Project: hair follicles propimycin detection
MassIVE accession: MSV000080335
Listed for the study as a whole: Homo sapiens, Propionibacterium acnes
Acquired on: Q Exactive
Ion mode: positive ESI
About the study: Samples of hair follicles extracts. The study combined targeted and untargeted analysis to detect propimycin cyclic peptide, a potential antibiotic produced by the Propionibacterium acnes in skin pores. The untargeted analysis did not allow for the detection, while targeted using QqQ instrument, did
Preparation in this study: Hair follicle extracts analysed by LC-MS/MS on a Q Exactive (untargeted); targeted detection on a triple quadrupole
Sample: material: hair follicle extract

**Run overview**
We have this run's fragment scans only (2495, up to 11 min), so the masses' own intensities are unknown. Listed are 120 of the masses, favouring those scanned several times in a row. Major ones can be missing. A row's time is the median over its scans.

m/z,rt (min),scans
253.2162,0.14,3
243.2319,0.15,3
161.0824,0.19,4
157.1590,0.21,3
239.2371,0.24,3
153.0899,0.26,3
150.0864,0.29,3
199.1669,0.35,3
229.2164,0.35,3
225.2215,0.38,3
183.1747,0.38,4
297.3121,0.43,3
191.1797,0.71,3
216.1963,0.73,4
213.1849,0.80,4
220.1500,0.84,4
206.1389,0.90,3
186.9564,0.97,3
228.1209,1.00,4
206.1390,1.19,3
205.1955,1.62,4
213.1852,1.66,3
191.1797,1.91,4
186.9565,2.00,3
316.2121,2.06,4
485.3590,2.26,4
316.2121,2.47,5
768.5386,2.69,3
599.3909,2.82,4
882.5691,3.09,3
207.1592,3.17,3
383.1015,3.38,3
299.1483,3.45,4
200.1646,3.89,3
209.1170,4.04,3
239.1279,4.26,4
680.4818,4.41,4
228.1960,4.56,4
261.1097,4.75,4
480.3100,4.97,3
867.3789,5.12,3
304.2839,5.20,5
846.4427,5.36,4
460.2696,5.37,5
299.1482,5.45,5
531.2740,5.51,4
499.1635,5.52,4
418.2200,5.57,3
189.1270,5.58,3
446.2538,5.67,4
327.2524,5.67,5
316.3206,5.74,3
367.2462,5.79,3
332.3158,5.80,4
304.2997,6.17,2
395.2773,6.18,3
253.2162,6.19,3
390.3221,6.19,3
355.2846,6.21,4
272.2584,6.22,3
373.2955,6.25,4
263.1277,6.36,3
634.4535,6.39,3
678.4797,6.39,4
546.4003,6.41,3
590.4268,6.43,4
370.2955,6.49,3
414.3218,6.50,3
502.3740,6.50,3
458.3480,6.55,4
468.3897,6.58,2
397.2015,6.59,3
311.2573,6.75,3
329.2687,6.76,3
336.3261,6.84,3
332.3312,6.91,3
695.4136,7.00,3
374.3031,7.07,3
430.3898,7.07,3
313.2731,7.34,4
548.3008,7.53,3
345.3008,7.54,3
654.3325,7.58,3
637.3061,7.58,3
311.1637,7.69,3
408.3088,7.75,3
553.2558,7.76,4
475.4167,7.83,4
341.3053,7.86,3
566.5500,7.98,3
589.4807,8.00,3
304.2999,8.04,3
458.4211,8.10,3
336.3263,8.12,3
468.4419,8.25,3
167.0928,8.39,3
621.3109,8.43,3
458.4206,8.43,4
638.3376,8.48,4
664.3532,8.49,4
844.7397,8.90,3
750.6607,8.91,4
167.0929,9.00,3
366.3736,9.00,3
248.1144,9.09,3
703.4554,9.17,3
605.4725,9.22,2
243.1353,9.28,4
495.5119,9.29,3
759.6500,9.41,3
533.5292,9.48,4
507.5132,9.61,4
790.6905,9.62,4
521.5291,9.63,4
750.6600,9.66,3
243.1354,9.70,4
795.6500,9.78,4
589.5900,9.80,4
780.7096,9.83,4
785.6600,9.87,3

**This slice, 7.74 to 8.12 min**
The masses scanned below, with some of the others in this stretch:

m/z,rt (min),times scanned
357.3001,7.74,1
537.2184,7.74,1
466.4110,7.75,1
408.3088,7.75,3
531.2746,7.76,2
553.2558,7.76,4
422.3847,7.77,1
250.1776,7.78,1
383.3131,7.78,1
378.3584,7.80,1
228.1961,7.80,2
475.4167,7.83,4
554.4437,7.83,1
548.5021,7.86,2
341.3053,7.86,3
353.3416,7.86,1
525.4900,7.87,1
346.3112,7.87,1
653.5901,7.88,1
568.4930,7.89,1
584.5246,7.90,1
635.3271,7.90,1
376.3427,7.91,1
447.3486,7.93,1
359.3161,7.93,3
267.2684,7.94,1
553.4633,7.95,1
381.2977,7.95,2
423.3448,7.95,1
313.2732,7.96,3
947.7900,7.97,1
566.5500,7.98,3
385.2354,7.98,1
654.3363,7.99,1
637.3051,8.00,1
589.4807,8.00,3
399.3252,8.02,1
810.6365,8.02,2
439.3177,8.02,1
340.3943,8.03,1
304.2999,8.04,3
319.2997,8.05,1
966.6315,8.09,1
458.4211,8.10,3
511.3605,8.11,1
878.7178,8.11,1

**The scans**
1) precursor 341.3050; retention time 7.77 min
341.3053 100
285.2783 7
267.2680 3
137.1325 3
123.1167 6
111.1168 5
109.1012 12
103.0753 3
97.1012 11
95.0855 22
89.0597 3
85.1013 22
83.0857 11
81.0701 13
Probably MG 18:0, C21H42O4, as [M+H-H2O]+.
Fragment ions:
  81.0701 C6H9+
  83.0857 C6H11+
  85.1013 C6H13+
  95.0855 C7H11+
  97.1012 C7H13+
  103.0753 C5H11O2+
  109.1012 C8H13+
  111.1168 C8H15+
  137.1325 C10H17+
  267.2680 C18H35O+ loss of C3H6O2
  285.2783 C18H37O2+ loss of C3H4O
  341.3053 C21H41O3+ precursor

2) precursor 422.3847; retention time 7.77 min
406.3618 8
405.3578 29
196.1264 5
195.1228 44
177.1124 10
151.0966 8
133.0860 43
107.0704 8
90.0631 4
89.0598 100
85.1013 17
Tentatively 2-[2-[2-(2-pentadecoxyethoxy)ethoxy]ethoxy]ethanol, CCCCCCCCCCCCCCCOCCOCCOCCOCCO or a related isomer (C23H48O5, [M+NH4]+). Class: Organooxygen compounds.
Fragment ions:
  85.1013 C6H13+
  107.0704 C4H11O3+
  151.0966 C6H15O4+
  195.1228 C8H19O5+
  405.3578 C23H49O5+ loss of NH3

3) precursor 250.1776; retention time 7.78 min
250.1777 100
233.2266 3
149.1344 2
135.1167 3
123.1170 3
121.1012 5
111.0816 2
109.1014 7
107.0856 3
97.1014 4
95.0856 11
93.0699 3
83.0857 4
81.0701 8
Tentatively 13-aminotridec-8-enoic acid, NCCCCC=CCCCCCCC(=O)O or a related isomer (C13H25NO2, [M+Na]+). This ion alone may not settle the call.
Fragment ions:
  81.0701 C6H9+
  83.0857 C6H11+
  93.0699 C7H9+
  95.0856 C7H11+
  97.1014 C7H13+
  107.0856 C8H11+
  109.1014 C8H13+
  250.1777 C13H25NNaO2+ precursor

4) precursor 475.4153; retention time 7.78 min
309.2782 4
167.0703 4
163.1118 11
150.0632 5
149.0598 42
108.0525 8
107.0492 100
Tentatively octadecyl 3-(3-tert-butyl-4-hydroxyphenyl)propanoate, CCCCCCCCCCCCCCCCCCOC(=O)CCc1ccc(O)c(C(C)(C)C)c1 or a related isomer (C31H54O3, [M+H]+).
Fragment ions:
  107.0492 C7H7O+
  149.0598 C9H9O2+
  163.1118 C11H15O+
  167.0703 C9H11O3+
  309.2782 C20H37O2+

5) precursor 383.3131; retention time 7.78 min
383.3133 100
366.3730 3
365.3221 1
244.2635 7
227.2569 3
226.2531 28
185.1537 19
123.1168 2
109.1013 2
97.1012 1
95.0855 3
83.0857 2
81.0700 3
Best ion formula, uncertain: C23H43O4+. A better scan would help confirm this.

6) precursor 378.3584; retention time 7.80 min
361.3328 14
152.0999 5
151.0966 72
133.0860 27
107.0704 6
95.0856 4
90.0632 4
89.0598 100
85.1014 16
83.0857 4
Tentatively 2-[2-(2-pentadecoxyethoxy)ethoxy]ethanol, CCCCCCCCCCCCCCCOCCOCCOCCO or a related isomer (C21H44O4, [M+NH4]+).
Fragment ions:
  83.0857 C6H11+
  85.1014 C6H13+
  95.0856 C7H11+
  107.0704 C4H11O3+
  151.0966 C6H15O4+
  361.3328 C21H45O4+ loss of NH3

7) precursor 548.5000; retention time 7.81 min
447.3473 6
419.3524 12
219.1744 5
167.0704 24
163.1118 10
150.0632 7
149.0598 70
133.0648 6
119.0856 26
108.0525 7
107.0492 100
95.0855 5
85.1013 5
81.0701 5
Tentatively Irganox 1076, CCCCCCCCCCCCCCCCCCOC(=O)CCc1cc(C(C)(C)C)c(O)c(C(C)(C)C)c1 or a related isomer (C35H62O3, [M+NH4]+). Class: Fatty Acyls.
Fragment ions:
  81.0701 C6H9+
  85.1013 C6H13+
  95.0855 C7H11+
  107.0492 C7H7O+
  119.0856 C9H11+
  133.0648 C9H9O+
  149.0598 C9H9O2+
  163.1118 C11H15O+
  167.0704 C9H11O3+
  219.1744 C15H23O+
  419.3524 C27H47O3+

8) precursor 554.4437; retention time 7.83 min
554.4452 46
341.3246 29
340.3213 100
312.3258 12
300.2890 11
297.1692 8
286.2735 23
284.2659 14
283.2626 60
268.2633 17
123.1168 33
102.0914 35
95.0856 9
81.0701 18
Ion formula C32H60NO6+; adduct and structure open.
Fragment ions:
  81.0701 C6H9+
  95.0856 C7H11+
  102.0914 C5H12NO+
  268.2633 C17H34NO+
  283.2626 C18H35O2+
  286.2735 C17H36NO2+
  297.1692 C16H25O5+
  300.2890 C18H38NO2+
  312.3258 C20H42NO+
  340.3213 C21H42NO2+
  554.4452 C32H60NO6+ precursor

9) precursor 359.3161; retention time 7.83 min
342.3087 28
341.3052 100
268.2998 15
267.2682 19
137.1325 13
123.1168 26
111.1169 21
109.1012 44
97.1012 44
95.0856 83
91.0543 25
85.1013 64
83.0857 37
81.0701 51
Level 3: C21H42O4 | [M+H]+ | MG 18:0 or isomer.
Fragment ions:
  81.0701 C6H9+
  83.0857 C6H11+
  85.1013 C6H13+
  95.0856 C7H11+
  97.1012 C7H13+
  109.1012 C8H13+
  111.1169 C8H15+
  137.1325 C10H17+
  267.2682 C18H35O+ loss of C3H8O3
  341.3052 C21H41O3+ loss of H2O

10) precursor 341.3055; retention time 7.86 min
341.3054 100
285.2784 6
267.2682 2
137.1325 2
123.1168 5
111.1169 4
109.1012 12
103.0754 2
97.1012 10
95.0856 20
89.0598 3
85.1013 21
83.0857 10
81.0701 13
A weak lead: MG 18:0, C21H42O4, [M+H-H2O]+.
Fragment ions:
  81.0701 C6H9+
  83.0857 C6H11+
  85.1013 C6H13+
  95.0856 C7H11+
  97.1012 C7H13+
  103.0754 C5H11O2+
  109.1012 C8H13+
  111.1169 C8H15+
  137.1325 C10H17+
  267.2682 C18H35O+ loss of C3H6O2
  285.2784 C18H37O2+ loss of C3H4O
  341.3054 C21H41O3+ precursor

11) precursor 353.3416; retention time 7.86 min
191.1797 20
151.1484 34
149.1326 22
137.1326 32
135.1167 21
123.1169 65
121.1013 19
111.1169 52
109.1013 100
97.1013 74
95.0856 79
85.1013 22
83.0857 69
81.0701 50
C23H45O2+; most likely C23H44O2 as [M+H]+. No structure assigned.
Fragment ions:
  81.0701 C6H9+
  83.0857 C6H11+
  85.1013 C6H13+
  95.0856 C7H11+
  97.1013 C7H13+
  109.1013 C8H13+
  111.1169 C8H15+
  137.1326 C10H17+
  149.1326 C11H17+
  151.1484 C11H19+
  191.1797 C14H23+

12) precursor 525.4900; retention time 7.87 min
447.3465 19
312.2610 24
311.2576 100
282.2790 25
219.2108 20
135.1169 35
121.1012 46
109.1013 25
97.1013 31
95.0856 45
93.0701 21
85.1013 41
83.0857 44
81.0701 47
Ranked ion formulas (unconfirmed): C33H65O4+, score 0.82. Top candidate: [M+H]+ of C33H64O4. Under C33H65O4+: fragment formulas: 311.2576 C19H35O3+, 219.2108 C16H27+, 109.1013 C8H13+, 97.1013 C7H13+, 95.0856 C7H11+, 93.0701 C7H9+, 85.1013 C6H13+, 83.0857 C6H11+, 81.0701 C6H9+.

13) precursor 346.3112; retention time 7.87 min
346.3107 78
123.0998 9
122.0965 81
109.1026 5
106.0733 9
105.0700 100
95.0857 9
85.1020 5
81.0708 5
C23H40NO+; most likely C23H39NO as [M+H]+. No structure assigned.
Chance of each structure for C23H39NO [M+H]+:
  N-(2-phenylethyl)pentadecanamide, CCCCCCCCCCCCCCC(=O)NCCc1ccccc1: 0.05
  other: 0.95
Fragment ions:
  81.0708 C6H9+
  85.1020 C6H13+
  95.0857 C7H11+
  105.0700 C8H9+
  122.0965 C8H12N+
  346.3107 C23H40NO+ precursor

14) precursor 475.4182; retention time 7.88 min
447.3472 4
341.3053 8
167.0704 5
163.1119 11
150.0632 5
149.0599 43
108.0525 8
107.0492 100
Tentatively octadecyl 3-(3-tert-butyl-4-hydroxyphenyl)propanoate, CCCCCCCCCCCCCCCCCCOC(=O)CCc1ccc(O)c(C(C)(C)C)c1 or a related isomer (C31H54O3, [M+H]+). Class: Fatty Acyls.
Fragment ions:
  107.0492 C7H7O+
  149.0599 C9H9O2+
  163.1119 C11H15O+
  167.0704 C9H11O3+
  341.3053 C21H41O3+

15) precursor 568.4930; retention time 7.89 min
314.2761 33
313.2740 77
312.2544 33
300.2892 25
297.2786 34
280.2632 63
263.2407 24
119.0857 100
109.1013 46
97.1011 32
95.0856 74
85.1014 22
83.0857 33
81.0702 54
C34H66NO5+; most likely C34H65NO5 as [M+H]+. No structure assigned.
Fragment ions:
  81.0702 C6H9+
  83.0857 C6H11+
  85.1014 C6H13+
  95.0856 C7H11+
  97.1011 C7H13+
  109.1013 C8H13+
  119.0857 C9H11+
  280.2632 C18H34NO+
  297.2786 C19H37O2+
  300.2892 C18H38NO2+
  312.2544 C18H34NO3+
  313.2740 C19H37O3+

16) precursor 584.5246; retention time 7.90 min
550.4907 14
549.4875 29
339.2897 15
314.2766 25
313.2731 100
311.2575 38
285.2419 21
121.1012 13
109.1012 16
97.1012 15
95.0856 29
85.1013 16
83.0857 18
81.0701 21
[M+NH4]+ of DG 32:1, C35H66O5 (rule-based lipid annotation).
Fragment ions:
  81.0701 C6H9+
  83.0857 C6H11+
  85.1013 C6H13+
  95.0856 C7H11+
  97.1012 C7H13+
  109.1012 C8H13+
  285.2419 C17H33O3+
  311.2575 C19H35O3+
  313.2731 C19H37O3+
  339.2897 C21H39O3+
  549.4875 C35H65O4+ loss of H2O + NH3

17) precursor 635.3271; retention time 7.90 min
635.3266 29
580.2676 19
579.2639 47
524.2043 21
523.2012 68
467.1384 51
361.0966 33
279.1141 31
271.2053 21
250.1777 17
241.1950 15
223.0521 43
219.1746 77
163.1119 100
Neutral losses: C4H8 to 579.2639.

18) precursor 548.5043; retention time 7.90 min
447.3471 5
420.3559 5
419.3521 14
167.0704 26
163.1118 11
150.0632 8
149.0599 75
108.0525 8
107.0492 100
Likely Irganox 1076, CCCCCCCCCCCCCCCCCCOC(=O)CCc1cc(C(C)(C)C)c(O)c(C(C)(C)C)c1 or a close isomer (C35H62O3, [M+NH4]+).
Fragment ions:
  107.0492 C7H7O+
  149.0599 C9H9O2+
  163.1118 C11H15O+
  167.0704 C9H11O3+
  419.3521 C27H47O3+

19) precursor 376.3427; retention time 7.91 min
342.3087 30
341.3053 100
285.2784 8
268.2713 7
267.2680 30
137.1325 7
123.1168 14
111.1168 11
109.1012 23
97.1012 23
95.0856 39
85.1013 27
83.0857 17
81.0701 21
Elutes with scan 1, and the two masses fit one molecule, C21H42O4, as [M+H-H2O]+ there and [M+NH4]+ here. A weak lead: MG 18:0, C21H42O4, [M+NH4]+.
Fragment ions:
  81.0701 C6H9+
  83.0857 C6H11+
  85.1013 C6H13+
  95.0856 C7H11+
  97.1012 C7H13+
  109.1012 C8H13+
  111.1168 C8H15+
  137.1325 C10H17+
  267.2680 C18H35O+
  285.2784 C18H37O2+ loss of C3H9NO2
  341.3053 C21H41O3+ loss of H2O + NH3

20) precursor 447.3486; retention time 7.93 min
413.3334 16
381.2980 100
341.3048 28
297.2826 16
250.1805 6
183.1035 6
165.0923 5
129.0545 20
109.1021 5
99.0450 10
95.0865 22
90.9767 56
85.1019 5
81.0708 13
Fragments with one fitting formula: 109.1021 C8H13+, 99.0450 C5H7O2+, 95.0865 C7H11+, 85.1019 C6H13+, 81.0708 C6H9+.

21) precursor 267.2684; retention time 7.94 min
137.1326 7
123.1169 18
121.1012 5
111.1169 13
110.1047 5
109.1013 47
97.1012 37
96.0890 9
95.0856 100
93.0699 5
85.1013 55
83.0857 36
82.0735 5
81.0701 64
Ion formula C18H35O+; adduct and structure open.
Fragment ions:
  81.0701 C6H9+
  83.0857 C6H11+
  85.1013 C6H13+
  93.0699 C7H9+
  95.0856 C7H11+
  97.1012 C7H13+
  109.1013 C8H13+
  111.1169 C8H15+
  137.1326 C10H17+

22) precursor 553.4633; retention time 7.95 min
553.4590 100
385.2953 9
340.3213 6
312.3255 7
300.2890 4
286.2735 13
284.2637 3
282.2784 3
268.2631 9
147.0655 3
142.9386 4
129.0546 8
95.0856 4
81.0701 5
Fragments with one fitting formula: 95.0856 C7H11+, 81.0701 C6H9+.

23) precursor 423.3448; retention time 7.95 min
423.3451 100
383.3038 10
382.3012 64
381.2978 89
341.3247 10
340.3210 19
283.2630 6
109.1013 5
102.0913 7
C24H48NaO4+; most likely C24H48O4 as [M+Na]+. No structure assigned.

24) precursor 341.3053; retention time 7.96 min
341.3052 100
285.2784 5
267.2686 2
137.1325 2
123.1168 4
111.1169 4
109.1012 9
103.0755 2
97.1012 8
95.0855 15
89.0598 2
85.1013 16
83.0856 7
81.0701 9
A weak lead: MG 18:0, C21H42O4, [M+H-H2O]+.
Fragment ions:
  81.0701 C6H9+
  83.0856 C6H11+
  85.1013 C6H13+
  95.0855 C7H11+
  97.1012 C7H13+
  103.0755 C5H11O2+
  109.1012 C8H13+
  111.1169 C8H15+
  137.1325 C10H17+
  267.2686 C18H35O+ loss of C3H6O2
  285.2784 C18H37O2+ loss of C3H4O
  341.3052 C21H41O3+ precursor

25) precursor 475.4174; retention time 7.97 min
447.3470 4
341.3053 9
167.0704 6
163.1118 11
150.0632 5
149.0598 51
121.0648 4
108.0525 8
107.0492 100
Tentatively octadecyl 3-(3-tert-butyl-4-hydroxyphenyl)propanoate, CCCCCCCCCCCCCCCCCCOC(=O)CCc1ccc(O)c(C(C)(C)C)c1 or a related isomer (C31H54O3, [M+H]+). Class: Fatty Acyls.
Fragment ions:
  107.0492 C7H7O+
  121.0648 C8H9O+
  149.0598 C9H9O2+
  163.1118 C11H15O+
  167.0704 C9H11O3+
  341.3053 C21H41O3+

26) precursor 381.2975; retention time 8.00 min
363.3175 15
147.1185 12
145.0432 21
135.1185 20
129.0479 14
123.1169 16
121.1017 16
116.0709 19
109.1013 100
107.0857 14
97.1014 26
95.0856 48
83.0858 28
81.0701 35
Fragments with one fitting formula: 116.0709 C5H10NO2+, 109.1013 C8H13+, 107.0857 C8H11+, 97.1014 C7H13+, 95.0856 C7H11+, 83.0858 C6H11+, 81.0701 C6H9+.

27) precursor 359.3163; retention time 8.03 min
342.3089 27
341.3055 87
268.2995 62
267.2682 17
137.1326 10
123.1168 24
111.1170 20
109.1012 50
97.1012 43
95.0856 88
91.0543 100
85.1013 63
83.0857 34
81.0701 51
A weak lead: MG 18:0, C21H42O4, [M+H]+.
Fragment ions:
  81.0701 C6H9+
  83.0857 C6H11+
  85.1013 C6H13+
  91.0543 C7H7+
  95.0856 C7H11+
  97.1012 C7H13+
  109.1012 C8H13+
  111.1170 C8H15+
  137.1326 C10H17+
  267.2682 C18H35O+ loss of C3H8O3
  341.3055 C21H41O3+ loss of H2O

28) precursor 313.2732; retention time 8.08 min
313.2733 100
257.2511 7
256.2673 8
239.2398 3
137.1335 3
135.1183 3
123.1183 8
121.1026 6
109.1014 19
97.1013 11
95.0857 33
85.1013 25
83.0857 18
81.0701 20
A weak lead: MG 16:0, C19H38O4, [M+H-H2O]+.
Fragment ions:
  81.0701 C6H9+
  83.0857 C6H11+
  85.1013 C6H13+
  95.0857 C7H11+
  97.1013 C7H13+
  109.1014 C8H13+
  137.1335 C10H17+
  313.2733 C19H37O3+ precursor

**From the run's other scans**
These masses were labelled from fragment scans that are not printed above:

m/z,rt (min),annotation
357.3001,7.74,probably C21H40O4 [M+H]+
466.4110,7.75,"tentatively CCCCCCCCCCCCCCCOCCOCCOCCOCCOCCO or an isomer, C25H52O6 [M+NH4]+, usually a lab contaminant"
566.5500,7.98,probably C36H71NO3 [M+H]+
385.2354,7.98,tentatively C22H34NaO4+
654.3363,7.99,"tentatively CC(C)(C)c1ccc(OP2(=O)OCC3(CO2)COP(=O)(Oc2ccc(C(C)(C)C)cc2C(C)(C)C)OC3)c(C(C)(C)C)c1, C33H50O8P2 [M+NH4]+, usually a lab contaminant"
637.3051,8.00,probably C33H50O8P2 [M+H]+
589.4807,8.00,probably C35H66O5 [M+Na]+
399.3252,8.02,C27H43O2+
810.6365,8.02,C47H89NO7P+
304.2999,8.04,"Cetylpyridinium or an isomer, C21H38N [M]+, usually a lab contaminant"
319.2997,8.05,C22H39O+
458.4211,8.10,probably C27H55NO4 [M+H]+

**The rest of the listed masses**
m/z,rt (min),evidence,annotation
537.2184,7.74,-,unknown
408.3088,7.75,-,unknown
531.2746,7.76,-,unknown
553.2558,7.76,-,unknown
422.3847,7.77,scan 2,"tentatively 2-[2-[2-(2-pentadecoxyethoxy)ethoxy]ethoxy]ethanol or an isomer, C23H48O5 [M+NH4]+, usually a lab contaminant"
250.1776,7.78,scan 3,"tentatively 13-aminotridec-8-enoic acid or an isomer, C13H25NO2 [M+Na]+"
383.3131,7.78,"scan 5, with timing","tentatively C23H43O4+, though it may just be [M+Na]+ of the molecule that gives 378.3584 (tentatively 2-[2-(2-pentadecoxyethoxy)ethoxy]ethanol or an isomer), usually a lab contaminant"
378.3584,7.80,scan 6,"tentatively 2-[2-(2-pentadecoxyethoxy)ethoxy]ethanol or an isomer, C21H44O4 [M+NH4]+, usually a lab contaminant"
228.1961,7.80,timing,probably [M+H]+ of the molecule that gives 250.1776 (tentatively 13-aminotridec-8-enoic acid or an isomer)
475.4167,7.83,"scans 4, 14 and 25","tentatively octadecyl 3-(3-tert-butyl-4-hydroxyphenyl)propanoate or an isomer, C31H54O3 [M+H]+, usually a lab contaminant"
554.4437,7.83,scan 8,C32H60NO6+
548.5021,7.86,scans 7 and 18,"likely Irganox 1076 or an isomer, C35H62O3 [M+NH4]+, usually a lab contaminant"
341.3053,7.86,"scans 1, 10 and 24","likely MG 18:0, C21H42O4 [M+H-H2O]+"
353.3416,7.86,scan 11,probably C23H44O2 [M+H]+
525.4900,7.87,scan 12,unknown
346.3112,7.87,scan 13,probably C23H39NO [M+H]+
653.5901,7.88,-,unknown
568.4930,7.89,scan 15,probably C34H65NO5 [M+H]+
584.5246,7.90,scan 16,"DG 32:1, C35H66O5 [M+NH4]+"
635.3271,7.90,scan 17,unknown
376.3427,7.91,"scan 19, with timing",probably [M+NH4]+ of the molecule that gives 341.3053 (likely MG 18:0)
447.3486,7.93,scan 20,unknown
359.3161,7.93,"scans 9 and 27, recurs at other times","tentatively MG 18:0 or an isomer, C21H42O4 [M+H]+ (perhaps background, or a peak's tail)"
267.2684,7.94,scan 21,C18H35O+
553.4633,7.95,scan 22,unknown
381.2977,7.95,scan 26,unknown
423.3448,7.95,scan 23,probably C24H48O4 [M+Na]+
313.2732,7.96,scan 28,"tentatively MG 16:0, C19H38O4 [M+H-H2O]+"
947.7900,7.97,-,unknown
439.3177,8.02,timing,probably [M+K]+ of the molecule that gives 423.3448 (C24H48O4)
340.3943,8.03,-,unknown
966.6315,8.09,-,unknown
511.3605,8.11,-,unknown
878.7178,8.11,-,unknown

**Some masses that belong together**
- At 7.78 min, 2 masses probably come from one molecule, tentatively 13-aminotridec-8-enoic acid or an isomer (C13H25NO2): 250.1776 [M+Na]+ and 228.1961 [M+H]+.
- At 7.86 min, 2 masses probably come from one molecule, likely MG 18:0 (C21H42O4): 341.3053 [M+H-H2O]+ and 376.3427 [M+NH4]+.
- At 7.95 min, 2 masses probably come from one molecule, C24H48O4: 423.3448 [M+Na]+ and 439.3177 [M+K]+.